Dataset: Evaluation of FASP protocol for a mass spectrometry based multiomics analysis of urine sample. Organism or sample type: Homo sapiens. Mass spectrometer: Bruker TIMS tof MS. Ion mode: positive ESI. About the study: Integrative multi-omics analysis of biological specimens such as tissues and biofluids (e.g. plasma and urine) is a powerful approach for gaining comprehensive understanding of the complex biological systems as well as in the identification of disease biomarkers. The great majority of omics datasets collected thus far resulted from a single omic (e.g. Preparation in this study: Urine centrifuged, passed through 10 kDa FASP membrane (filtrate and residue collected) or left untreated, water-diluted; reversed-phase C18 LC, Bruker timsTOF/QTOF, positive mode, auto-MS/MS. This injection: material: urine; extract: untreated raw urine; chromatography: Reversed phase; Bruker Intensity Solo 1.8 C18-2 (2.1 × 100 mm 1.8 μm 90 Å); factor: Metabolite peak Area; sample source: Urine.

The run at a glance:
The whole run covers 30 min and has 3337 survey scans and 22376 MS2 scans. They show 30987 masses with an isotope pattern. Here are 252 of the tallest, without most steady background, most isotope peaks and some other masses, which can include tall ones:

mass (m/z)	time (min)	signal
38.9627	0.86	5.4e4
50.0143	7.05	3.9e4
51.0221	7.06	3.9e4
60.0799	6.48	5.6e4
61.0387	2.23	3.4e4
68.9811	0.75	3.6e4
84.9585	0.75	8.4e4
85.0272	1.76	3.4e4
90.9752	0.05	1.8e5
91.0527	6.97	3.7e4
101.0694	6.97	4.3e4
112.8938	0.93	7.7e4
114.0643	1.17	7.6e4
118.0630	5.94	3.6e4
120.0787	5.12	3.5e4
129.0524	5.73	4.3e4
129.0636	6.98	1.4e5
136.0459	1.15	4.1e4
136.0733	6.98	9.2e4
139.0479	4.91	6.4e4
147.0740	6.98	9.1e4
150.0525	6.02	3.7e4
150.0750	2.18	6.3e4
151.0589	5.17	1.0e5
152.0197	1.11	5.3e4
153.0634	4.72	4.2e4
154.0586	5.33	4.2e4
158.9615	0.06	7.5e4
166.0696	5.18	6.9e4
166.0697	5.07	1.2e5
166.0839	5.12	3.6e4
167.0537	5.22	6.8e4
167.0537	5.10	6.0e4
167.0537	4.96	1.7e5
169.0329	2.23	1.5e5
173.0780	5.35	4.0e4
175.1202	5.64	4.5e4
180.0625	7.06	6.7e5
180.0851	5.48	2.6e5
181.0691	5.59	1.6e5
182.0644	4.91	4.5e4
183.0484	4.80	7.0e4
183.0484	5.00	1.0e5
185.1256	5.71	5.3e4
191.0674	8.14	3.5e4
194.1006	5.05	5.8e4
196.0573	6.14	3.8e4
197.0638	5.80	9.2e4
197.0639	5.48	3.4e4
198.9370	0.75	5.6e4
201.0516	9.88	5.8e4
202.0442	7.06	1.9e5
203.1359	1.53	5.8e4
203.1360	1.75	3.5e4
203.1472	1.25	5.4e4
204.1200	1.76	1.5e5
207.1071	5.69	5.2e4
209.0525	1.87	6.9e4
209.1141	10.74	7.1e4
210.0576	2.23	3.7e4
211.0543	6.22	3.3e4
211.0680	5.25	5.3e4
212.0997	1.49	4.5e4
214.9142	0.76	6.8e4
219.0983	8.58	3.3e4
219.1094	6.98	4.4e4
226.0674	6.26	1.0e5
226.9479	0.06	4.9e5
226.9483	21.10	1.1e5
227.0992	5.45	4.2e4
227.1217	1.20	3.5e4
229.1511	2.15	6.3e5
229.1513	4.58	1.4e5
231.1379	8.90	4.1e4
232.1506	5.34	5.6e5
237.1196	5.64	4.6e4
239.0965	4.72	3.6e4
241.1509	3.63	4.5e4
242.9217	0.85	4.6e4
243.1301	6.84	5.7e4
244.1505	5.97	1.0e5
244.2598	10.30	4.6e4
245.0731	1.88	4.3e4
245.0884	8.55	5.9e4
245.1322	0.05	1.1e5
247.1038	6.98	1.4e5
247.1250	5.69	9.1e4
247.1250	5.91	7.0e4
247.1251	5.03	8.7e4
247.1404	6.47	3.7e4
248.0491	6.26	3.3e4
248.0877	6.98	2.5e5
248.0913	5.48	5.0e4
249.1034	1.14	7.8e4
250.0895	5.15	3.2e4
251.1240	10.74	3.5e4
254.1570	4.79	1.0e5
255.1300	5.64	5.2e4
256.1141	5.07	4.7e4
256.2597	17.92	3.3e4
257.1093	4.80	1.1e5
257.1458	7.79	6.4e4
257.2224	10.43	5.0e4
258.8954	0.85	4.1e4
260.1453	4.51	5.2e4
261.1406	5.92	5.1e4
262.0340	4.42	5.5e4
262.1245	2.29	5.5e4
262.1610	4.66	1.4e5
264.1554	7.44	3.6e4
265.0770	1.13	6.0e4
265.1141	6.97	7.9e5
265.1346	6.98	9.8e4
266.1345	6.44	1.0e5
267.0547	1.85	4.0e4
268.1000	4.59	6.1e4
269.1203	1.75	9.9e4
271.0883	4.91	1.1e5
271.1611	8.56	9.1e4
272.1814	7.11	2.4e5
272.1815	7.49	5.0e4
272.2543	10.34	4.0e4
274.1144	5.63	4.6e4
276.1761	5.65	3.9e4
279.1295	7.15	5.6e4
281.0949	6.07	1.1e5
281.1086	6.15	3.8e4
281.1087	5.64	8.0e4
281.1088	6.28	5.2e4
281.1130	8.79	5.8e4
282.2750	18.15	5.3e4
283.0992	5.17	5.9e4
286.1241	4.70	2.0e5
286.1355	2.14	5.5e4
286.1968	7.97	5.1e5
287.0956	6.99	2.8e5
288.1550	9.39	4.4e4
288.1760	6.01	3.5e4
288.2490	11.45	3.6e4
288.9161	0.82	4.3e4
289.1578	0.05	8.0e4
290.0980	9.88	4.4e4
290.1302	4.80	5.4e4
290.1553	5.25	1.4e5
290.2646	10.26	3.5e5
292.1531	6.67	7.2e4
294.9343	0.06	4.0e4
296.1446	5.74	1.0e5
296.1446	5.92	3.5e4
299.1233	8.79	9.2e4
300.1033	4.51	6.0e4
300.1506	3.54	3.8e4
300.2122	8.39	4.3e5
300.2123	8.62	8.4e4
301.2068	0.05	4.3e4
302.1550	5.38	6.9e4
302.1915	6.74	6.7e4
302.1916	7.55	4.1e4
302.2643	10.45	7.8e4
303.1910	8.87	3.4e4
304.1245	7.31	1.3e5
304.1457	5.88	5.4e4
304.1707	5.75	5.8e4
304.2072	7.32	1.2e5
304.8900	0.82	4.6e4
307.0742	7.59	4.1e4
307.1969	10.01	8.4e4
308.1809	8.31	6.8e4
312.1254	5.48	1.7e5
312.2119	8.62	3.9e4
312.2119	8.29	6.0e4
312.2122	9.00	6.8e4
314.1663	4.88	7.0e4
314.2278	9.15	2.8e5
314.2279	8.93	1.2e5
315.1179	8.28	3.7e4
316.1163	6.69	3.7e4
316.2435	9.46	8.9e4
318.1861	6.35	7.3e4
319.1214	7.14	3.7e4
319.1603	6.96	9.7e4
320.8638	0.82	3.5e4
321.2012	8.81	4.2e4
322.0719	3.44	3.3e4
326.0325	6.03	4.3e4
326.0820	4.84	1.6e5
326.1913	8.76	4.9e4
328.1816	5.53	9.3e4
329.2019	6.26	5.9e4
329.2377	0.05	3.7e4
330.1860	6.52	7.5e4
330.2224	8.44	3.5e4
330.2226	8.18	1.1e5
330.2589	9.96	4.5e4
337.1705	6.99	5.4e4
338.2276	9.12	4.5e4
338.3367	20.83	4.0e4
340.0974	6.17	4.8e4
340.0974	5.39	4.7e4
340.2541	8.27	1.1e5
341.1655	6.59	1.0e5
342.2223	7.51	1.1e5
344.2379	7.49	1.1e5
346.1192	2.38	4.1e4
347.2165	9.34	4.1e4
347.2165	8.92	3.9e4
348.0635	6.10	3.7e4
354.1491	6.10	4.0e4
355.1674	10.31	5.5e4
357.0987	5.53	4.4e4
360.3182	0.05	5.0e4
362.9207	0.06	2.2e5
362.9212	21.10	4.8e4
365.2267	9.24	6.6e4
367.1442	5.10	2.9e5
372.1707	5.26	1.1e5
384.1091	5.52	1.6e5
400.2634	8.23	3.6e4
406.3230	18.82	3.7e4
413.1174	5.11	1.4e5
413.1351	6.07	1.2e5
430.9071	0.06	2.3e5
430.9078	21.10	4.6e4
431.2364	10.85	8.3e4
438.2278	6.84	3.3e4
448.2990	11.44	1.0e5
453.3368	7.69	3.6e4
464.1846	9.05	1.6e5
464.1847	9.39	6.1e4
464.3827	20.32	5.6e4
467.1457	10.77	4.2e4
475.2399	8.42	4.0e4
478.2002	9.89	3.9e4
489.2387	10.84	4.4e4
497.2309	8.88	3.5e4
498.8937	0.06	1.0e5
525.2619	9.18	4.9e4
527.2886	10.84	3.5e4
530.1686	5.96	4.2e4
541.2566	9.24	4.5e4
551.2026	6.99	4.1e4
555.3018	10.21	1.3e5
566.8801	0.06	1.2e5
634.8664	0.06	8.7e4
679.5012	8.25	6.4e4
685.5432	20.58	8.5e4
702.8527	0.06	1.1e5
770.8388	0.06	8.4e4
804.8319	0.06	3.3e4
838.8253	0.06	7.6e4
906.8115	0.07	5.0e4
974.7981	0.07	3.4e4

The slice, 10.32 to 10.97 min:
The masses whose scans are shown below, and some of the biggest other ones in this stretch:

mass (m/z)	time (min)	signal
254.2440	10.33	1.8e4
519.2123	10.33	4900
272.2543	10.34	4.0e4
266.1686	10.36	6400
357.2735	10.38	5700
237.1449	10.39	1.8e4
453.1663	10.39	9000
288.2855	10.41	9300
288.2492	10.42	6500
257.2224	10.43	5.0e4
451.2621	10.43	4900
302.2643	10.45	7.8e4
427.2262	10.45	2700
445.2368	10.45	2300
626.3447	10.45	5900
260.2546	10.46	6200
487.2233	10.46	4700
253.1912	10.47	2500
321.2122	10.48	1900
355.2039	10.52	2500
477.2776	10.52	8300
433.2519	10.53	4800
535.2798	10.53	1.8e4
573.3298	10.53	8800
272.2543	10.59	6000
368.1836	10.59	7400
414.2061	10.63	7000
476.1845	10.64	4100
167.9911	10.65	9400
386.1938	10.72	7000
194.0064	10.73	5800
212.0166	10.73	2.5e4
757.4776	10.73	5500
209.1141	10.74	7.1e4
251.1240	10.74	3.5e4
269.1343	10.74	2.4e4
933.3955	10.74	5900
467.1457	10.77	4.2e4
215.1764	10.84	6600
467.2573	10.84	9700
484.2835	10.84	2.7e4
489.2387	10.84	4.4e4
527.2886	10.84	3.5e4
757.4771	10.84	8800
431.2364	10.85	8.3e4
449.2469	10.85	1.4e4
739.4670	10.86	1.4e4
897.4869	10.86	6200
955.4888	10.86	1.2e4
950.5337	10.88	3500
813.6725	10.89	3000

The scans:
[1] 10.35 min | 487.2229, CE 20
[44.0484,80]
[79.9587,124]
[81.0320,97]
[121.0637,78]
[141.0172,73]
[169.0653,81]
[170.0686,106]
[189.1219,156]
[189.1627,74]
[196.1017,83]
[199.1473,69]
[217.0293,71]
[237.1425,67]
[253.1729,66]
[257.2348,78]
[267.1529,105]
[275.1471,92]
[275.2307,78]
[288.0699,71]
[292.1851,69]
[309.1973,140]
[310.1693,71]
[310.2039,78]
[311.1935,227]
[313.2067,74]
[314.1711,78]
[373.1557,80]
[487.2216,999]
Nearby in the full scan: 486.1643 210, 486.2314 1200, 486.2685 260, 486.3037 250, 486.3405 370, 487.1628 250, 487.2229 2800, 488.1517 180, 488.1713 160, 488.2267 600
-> Best ion formula, uncertain: C25H36NaO8+. This scan alone may not settle the call. (p = 0.82).
Fragment ions: 141.0172 C6H5O4+ | 169.0653 C12H9O+ | 189.1219 C11H18NaO+ | 189.1627 C14H21+ | 199.1473 C15H19+ | 237.1425 C12H22NaO3+ | 267.1529 C13H24NaO4+ | 275.2307 C17H32NaO+ | 311.1935 C19H28NaO2+

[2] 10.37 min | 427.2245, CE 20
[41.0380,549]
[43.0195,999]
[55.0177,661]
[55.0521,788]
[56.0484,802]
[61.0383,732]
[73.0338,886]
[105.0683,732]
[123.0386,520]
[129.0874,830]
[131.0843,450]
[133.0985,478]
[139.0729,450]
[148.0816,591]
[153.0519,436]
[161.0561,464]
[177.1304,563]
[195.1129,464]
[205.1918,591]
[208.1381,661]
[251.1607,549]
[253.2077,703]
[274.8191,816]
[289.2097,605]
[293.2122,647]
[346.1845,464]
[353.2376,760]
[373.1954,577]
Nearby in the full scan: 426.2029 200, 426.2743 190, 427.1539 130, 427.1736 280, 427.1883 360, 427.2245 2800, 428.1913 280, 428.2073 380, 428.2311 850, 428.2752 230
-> Best ion formula, uncertain: C22H35O8+. This scan alone may not settle the call. Some main peaks are unassigned, so the spectrum may be mixed.

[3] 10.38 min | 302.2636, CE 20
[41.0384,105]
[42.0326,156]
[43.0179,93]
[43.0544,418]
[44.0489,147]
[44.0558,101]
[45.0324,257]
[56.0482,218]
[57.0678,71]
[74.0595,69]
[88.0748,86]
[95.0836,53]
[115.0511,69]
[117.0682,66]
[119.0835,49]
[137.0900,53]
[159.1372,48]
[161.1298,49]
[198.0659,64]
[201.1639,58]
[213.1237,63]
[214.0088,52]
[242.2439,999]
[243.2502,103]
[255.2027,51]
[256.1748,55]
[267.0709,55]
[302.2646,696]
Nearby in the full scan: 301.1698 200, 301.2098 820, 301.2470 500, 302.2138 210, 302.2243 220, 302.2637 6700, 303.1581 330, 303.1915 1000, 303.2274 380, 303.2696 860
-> [M+H]+ of C17H35NO3; a weak lead is 3-[dodecyl(2-hydroxyethyl)amino]propanoic acid, CCCCCCCCCCCCN(CCO)CCC(=O)O or something close to it. This scan alone may not settle the call. (p = 0.58).
Fragment ions: 41.0384 C3H5+ | 42.0326 C2H4N+ | 43.0179 C2H3O+ | 43.0544 C3H7+ | 44.0489 C2H6N+ | 45.0324 C2H5O+ | 56.0482 C3H6N+ | 57.0678 C4H9+ | 74.0595 C3H8NO+ | 88.0748 C4H10NO+ | 95.0836 C7H11+ | 117.0682 C9H9+ | 119.0835 C9H11+ | 159.1372 C9H19O2+ | 161.1298 C12H17+ | 242.2439 C15H32NO+ loss of C2H4O2 | 302.2646 C17H36NO3+ (precursor)

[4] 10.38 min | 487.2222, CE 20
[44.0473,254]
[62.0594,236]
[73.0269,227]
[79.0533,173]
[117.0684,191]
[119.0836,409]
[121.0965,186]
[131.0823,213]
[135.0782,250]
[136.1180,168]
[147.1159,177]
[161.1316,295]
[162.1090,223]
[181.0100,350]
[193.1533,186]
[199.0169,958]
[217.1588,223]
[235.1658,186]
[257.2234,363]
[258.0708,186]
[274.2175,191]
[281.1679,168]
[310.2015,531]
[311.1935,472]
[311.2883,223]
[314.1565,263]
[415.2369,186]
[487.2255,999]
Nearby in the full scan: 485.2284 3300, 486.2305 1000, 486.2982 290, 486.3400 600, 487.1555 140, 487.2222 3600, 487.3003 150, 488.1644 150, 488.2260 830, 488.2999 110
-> Best ion formula, uncertain: C25H36NaO8+. This scan alone may not settle the call. (p = 0.81).
Fragment ions: 73.0269 C3H5O2+ | 147.1159 C11H15+ | 161.1316 C12H17+ | 181.0100 C6H6NaO5+ | 193.1533 C11H22NaO+ | 217.1588 C15H21O+ | 281.1679 C14H26NaO4+ | 311.1935 C19H28NaO2+ | 487.2255 C25H36NaO8+ (precursor)

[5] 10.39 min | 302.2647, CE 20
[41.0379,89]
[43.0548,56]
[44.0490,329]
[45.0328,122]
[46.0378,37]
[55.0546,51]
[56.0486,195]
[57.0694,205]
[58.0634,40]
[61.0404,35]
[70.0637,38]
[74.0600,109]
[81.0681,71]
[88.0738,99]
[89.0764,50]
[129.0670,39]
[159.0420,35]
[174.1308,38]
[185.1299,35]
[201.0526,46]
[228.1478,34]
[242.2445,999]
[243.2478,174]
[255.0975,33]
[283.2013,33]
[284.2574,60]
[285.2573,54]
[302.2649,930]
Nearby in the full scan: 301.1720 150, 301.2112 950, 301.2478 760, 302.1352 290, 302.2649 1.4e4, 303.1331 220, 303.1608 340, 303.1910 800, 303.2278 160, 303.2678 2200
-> [M+H]+ of C17H35NO3; a weak lead is 3-[dodecyl(2-hydroxyethyl)amino]propanoic acid, CCCCCCCCCCCCN(CCO)CCC(=O)O or something close to it. (p = 0.60).
Fragment ions: 41.0379 C3H5+ | 43.0548 C3H7+ | 44.0490 C2H6N+ | 45.0328 C2H5O+ | 55.0546 C4H7+ | 56.0486 C3H6N+ | 57.0694 C4H9+ | 58.0634 C3H8N+ | 74.0600 C3H8NO+ | 81.0681 C6H9+ | 88.0738 C4H10NO+ | 242.2445 C15H32NO+ loss of C2H4O2 | 284.2574 C17H34NO2+ loss of H2O | 302.2649 C17H36NO3+ (precursor)

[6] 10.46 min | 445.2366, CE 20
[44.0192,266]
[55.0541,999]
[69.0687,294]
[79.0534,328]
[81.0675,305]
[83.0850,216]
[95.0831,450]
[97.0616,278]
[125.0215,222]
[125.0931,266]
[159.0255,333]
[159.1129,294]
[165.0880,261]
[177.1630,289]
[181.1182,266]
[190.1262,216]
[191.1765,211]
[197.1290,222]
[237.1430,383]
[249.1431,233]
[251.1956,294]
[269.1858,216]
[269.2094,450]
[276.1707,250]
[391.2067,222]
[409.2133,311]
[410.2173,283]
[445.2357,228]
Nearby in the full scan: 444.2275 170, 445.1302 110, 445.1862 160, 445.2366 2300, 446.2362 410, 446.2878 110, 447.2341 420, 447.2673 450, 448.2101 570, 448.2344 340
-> Mass differences fit 2 H2O to 409.2133, 3 H2O to 391.2067, C6H8O6 to 269.2094. By mass alone: 83.0850 C6H11+, 69.0687 C5H9+, 55.0541 C4H7+. Formula candidates: C20H38NaO9+, score 0.19.

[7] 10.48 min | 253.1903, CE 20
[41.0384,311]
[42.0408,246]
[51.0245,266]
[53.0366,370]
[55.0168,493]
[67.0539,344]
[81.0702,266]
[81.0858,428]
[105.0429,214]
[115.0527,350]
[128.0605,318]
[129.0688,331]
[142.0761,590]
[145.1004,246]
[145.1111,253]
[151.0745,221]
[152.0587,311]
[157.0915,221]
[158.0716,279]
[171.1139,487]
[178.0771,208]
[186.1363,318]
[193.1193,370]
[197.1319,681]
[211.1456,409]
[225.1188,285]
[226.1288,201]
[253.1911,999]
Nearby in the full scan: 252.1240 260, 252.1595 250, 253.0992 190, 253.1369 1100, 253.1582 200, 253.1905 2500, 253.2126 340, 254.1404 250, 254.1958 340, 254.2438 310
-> Best ion formula, uncertain: C19H25+. This scan alone may not settle the call.

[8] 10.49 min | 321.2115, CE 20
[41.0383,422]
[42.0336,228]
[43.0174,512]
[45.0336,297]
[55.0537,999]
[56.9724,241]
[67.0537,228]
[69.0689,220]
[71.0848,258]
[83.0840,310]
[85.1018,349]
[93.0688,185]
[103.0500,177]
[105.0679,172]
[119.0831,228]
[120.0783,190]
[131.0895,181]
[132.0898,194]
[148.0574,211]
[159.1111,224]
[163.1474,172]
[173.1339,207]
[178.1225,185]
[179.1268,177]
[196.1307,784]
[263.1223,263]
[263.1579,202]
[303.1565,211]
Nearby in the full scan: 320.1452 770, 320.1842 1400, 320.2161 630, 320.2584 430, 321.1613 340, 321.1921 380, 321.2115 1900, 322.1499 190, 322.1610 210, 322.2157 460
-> By mass alone: 85.1018 C6H13+, 83.0840 C6H11+, 71.0848 C5H11+, 69.0689 C5H9+, 55.0537 C4H7+, 45.0336 C2H5O+, 43.0174 C2H3O+, 42.0336 C2H4N+, 41.0383 C3H5+. Formula candidates: C13H29N4O5+, score 0.15.

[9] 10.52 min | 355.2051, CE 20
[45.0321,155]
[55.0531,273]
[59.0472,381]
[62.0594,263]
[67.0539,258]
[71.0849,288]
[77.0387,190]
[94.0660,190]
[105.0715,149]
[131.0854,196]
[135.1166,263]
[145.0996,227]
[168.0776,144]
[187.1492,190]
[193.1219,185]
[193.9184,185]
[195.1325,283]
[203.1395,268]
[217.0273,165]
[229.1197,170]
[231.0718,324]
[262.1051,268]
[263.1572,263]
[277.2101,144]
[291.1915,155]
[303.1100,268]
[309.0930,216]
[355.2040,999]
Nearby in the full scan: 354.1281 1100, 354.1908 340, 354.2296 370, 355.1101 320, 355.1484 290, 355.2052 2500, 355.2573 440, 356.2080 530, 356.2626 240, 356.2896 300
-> Mass differences fit CH2O2 + H2O to 291.1915. By mass alone: 94.0660 C6H8N+, 71.0849 C5H11+, 62.0594 C2H8NO+, 59.0472 C3H7O+, 55.0531 C4H7+, 45.0321 C2H5O+.

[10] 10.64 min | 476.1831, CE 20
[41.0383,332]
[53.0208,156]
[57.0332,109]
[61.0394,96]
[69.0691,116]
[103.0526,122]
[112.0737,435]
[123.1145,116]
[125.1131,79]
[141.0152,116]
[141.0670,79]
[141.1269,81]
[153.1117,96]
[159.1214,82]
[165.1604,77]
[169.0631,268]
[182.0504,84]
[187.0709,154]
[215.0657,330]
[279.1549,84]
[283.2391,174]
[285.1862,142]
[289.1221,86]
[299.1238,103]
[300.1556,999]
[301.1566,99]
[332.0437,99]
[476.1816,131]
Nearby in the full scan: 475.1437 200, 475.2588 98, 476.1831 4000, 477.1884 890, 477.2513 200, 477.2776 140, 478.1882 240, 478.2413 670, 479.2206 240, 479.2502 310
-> Mass differences fit C6H8O6 to 300.1556. By mass alone: 69.0691 C5H9+, 57.0332 C3H5O+, 41.0383 C3H5+.

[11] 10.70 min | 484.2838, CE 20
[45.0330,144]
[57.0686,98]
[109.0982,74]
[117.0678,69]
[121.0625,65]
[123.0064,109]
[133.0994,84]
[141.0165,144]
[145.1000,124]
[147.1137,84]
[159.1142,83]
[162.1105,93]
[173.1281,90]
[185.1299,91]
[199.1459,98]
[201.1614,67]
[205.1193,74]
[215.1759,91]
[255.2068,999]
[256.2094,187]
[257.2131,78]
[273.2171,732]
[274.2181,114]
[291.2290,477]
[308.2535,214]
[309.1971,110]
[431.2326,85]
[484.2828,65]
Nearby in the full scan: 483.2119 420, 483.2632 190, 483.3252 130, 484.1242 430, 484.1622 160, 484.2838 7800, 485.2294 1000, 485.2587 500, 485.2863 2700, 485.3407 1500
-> Ion formula C25H42NO8+; adduct and structure open. (p = 1.00).
Fragment ions: 45.0330 C2H5O+ | 57.0686 C4H9+ | 117.0678 C9H9+ | 121.0625 C8H9O+ | 133.0994 C10H13+ | 141.0165 C6H5O4+ | 145.1000 C11H13+ | 159.1142 C12H15+ | 162.1105 C7H16NO3+ | 185.1299 C14H17+ | 199.1459 C15H19+ | 201.1614 C15H21+ | 205.1193 C13H17O2+ | 215.1759 C16H23+ | 255.2068 C19H27+ | 273.2171 C19H29O+ | 291.2290 C19H31O2+ | 308.2535 C19H34NO2+ | 484.2828 C25H42NO8+ (precursor)

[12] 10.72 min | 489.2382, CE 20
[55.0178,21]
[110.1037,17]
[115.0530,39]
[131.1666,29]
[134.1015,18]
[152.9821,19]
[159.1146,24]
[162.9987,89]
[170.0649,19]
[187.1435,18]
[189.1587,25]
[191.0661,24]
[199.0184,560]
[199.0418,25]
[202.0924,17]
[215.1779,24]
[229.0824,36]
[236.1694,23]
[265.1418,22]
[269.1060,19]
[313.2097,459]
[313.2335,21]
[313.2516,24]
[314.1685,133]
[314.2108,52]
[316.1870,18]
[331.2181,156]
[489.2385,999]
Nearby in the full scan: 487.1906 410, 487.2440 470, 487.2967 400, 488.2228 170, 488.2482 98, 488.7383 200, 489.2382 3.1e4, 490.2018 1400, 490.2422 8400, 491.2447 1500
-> Comes out with scan 11, and together they fit one molecule, C25H38O8, as [M+NH4]+ there and [M+Na]+ here. [M+Na]+ of C25H38O8; probably Androsterone glucuronide, CC12CCC3C(CCC4CC(OC5OC(C(=O)O)C(O)C(O)C5O)CCC43C)C1CCC2=O or a near isomer. (p = 0.85). Class: Steroids and steroid derivatives.
Fragment ions: 162.9987 C6H4NaO4+ | 191.0661 C9H12NaO3+ | 199.0418 C5H11O8+ | 313.2097 C19H30NaO2+ | 489.2385 C25H38NaO8+ (precursor)

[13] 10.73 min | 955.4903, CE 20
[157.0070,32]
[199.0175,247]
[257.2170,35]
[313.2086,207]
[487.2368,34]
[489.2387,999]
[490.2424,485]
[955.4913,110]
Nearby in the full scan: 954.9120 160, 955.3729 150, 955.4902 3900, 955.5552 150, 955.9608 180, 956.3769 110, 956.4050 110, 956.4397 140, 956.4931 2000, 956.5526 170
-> Elutes with scan 12, and the two masses fit one molecule, C25H38O8, as [M+Na]+ there and [2M+Na]+ here. So this ion is probably C50H76NaO16+.
Fragment ions: 313.2086 C19H30NaO2+ | 955.4913 C50H76NaO16+ (precursor)

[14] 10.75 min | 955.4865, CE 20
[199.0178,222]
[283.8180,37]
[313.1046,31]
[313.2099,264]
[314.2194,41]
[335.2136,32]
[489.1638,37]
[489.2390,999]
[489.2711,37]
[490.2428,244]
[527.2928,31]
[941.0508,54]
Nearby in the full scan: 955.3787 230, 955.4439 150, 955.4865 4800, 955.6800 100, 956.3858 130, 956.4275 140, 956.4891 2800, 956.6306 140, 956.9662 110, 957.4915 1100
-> Comes out with scan 12, and together they fit one molecule, C25H38O8, as [M+Na]+ there and [2M+Na]+ here. That would make the ion C50H76NaO16+.
Fragment ions: 313.2099 C19H30NaO2+

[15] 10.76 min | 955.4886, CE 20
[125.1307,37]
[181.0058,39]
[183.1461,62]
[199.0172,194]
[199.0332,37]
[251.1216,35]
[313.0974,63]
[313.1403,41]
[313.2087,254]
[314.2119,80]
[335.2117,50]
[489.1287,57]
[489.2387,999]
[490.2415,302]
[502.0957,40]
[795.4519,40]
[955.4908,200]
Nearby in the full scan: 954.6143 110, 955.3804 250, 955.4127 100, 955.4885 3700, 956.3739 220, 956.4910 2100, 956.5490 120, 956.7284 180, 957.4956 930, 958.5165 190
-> Appears at about the same time as scan 12, and together they fit one molecule, C25H38O8, as [M+Na]+ there and [2M+Na]+ here. The ion is then C50H76NaO16+.
Fragment ions: 313.2087 C19H30NaO2+ | 955.4908 C50H76NaO16+ (precursor)

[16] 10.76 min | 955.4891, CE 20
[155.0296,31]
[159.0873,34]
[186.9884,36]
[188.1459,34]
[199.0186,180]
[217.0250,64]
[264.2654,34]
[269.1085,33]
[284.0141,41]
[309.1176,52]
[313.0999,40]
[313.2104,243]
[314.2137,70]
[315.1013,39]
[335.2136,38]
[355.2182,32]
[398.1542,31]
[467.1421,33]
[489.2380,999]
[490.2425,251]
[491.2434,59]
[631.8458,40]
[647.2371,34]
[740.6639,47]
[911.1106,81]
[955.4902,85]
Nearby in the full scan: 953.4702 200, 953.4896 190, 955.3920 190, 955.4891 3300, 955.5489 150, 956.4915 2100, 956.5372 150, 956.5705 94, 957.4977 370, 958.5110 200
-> Comes out with scan 12, and the two masses fit one molecule, C25H38O8, as [M+Na]+ there and [2M+Na]+ here. The ion is then C50H76NaO16+.
Fragment ions: 313.2104 C19H30NaO2+ | 955.4902 C50H76NaO16+ (precursor)

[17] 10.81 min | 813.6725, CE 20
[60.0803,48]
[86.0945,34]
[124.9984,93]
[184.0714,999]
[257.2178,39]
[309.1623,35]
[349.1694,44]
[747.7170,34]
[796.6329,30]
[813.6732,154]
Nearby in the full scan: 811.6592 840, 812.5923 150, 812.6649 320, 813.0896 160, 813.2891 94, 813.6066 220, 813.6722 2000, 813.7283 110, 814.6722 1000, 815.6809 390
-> [M+H]+ of SM 42:2;O2, C47H93N2O6P. (p = 0.95).
Fragment ions: 60.0803 C3H10N+ | 184.0714 C5H15NO4P+ | 813.6732 C47H94N2O6P+ (precursor)

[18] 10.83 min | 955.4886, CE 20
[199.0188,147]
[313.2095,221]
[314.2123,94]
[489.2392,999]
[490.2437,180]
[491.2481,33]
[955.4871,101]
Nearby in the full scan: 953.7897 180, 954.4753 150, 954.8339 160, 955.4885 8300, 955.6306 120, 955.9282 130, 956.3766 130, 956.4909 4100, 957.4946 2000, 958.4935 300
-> Elutes with scan 12, and together they fit one molecule, C25H38O8, as [M+Na]+ there and [2M+Na]+ here. That would make the ion C50H76NaO16+.
Fragment ions: 313.2095 C19H30NaO2+ | 955.4871 C50H76NaO16+ (precursor)

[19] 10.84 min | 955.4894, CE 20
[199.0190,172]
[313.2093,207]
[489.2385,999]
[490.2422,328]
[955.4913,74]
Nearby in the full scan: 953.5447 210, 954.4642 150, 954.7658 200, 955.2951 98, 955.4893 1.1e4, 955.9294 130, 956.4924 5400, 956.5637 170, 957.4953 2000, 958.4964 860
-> Comes out with scan 12, and the two masses fit one molecule, C25H38O8, as [M+Na]+ there and [2M+Na]+ here. So this ion is probably C50H76NaO16+.
Fragment ions: 313.2093 C19H30NaO2+ | 955.4913 C50H76NaO16+ (precursor)

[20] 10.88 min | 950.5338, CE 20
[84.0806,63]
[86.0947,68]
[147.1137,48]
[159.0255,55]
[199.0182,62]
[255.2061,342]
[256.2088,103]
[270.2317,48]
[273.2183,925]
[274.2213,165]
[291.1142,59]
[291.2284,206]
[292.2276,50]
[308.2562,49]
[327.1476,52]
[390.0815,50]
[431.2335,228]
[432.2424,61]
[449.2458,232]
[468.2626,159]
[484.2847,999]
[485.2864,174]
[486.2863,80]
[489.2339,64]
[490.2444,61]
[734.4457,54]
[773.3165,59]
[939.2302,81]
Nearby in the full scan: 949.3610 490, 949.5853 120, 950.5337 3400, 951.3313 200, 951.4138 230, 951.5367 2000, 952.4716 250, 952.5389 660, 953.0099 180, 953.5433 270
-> Comes out with scan 12, and the two masses fit one molecule, C25H38O8, as [M+Na]+ there and [2M+NH4]+ here. The ion is then C50H80NO16+.
Fragment ions: 84.0806 C5H10N+ | 86.0947 C5H12N+ | 273.2183 C19H29O+ | 291.1142 C23H15+ | 291.2284 C19H31O2+ | 292.2276 C18H30NO2+ | 308.2562 C19H34NO2+ | 431.2335 C32H31O+ | 432.2424 C17H38NO11+ | 468.2626 C35H34N+ | 489.2339 C23H37O11+

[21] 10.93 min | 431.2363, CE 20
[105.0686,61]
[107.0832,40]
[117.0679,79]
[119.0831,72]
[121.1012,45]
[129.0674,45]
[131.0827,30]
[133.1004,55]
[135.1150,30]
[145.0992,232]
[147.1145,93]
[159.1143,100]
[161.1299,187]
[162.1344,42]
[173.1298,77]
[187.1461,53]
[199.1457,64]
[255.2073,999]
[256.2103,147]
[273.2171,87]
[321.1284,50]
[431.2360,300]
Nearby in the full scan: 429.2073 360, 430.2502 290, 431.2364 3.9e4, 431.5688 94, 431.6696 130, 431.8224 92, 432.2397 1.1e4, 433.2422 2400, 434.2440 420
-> This mass peaks at the same time as that of scan 11, and the two masses fit one molecule, C25H38O8, as [M+NH4]+ there and [M+H-2H2O]+ here. That would make the ion C25H35O6+.
Fragment ions: 105.0686 C8H9+ | 107.0832 C8H11+ | 117.0679 C9H9+ | 119.0831 C9H11+ | 121.1012 C9H13+ | 129.0674 C10H9+ | 133.1004 C10H13+ | 145.0992 C11H13+ | 147.1145 C11H15+ | 159.1143 C12H15+ | 161.1299 C12H17+ | 173.1298 C13H17+ | 187.1461 C14H19+ | 199.1457 C15H19+ | 255.2073 C19H27+ | 273.2171 C19H29O+ | 321.1284 C17H21O6+ | 431.2360 C25H35O6+ (precursor)

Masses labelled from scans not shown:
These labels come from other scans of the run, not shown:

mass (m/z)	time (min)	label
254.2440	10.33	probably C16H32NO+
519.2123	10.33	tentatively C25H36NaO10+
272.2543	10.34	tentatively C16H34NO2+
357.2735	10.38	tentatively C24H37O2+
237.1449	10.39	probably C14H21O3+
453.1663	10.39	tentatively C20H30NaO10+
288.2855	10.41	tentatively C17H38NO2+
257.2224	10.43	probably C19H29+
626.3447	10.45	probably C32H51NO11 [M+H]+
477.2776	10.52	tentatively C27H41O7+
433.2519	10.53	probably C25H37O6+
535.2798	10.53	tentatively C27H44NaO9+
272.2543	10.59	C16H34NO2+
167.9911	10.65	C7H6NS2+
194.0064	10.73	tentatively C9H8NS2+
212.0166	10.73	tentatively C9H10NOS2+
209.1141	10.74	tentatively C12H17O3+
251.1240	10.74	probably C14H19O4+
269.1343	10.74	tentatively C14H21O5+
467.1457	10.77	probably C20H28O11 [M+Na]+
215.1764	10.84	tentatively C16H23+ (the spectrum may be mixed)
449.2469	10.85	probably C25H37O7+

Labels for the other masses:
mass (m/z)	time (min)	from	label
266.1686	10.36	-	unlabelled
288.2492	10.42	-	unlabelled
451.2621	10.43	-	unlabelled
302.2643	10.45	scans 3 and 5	tentatively 3-[dodecyl(2-hydroxyethyl)amino]propanoic acid or an isomer, C17H35NO3 [M+H]+, usually a lab contaminant
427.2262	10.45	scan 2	tentatively C22H35O8+ (the spectrum may be mixed)
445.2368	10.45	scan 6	unlabelled
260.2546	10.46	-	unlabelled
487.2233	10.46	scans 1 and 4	tentatively C25H36NaO8+
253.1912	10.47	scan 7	tentatively C19H25+
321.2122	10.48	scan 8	unlabelled
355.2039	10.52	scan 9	unlabelled
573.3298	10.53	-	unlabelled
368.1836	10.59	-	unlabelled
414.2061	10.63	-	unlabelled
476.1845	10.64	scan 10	unlabelled
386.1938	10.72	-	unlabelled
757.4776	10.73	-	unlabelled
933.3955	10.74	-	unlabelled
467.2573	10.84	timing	probably [M+H]+ of the molecule that gives 489.2387 (likely Androsterone glucuronide or an isomer)
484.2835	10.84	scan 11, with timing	probably [M+NH4]+ of the molecule that gives 489.2387 (likely Androsterone glucuronide or an isomer)
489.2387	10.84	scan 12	likely Androsterone glucuronide or an isomer, C25H38O8 [M+Na]+
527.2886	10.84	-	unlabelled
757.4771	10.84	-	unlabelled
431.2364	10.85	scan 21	C25H35O6+
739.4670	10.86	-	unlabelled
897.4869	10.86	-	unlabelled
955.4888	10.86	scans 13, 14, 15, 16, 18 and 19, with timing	probably [2M+Na]+ of the molecule that gives 489.2387 (likely Androsterone glucuronide or an isomer)
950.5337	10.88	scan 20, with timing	probably [2M+NH4]+ of the molecule that gives 489.2387 (likely Androsterone glucuronide or an isomer)
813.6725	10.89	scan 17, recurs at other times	SM 42:2;O2, C47H93N2O6P [M+H]+ (perhaps background, or a peak's tail)

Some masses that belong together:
- At 10.84 min, 5 masses probably come from one molecule, likely Androsterone glucuronide or an isomer (C25H38O8): 489.2387 [M+Na]+, 467.2573 [M+H]+, 484.2835 [M+NH4]+, 955.4888 [2M+Na]+ and 950.5337 [2M+NH4]+.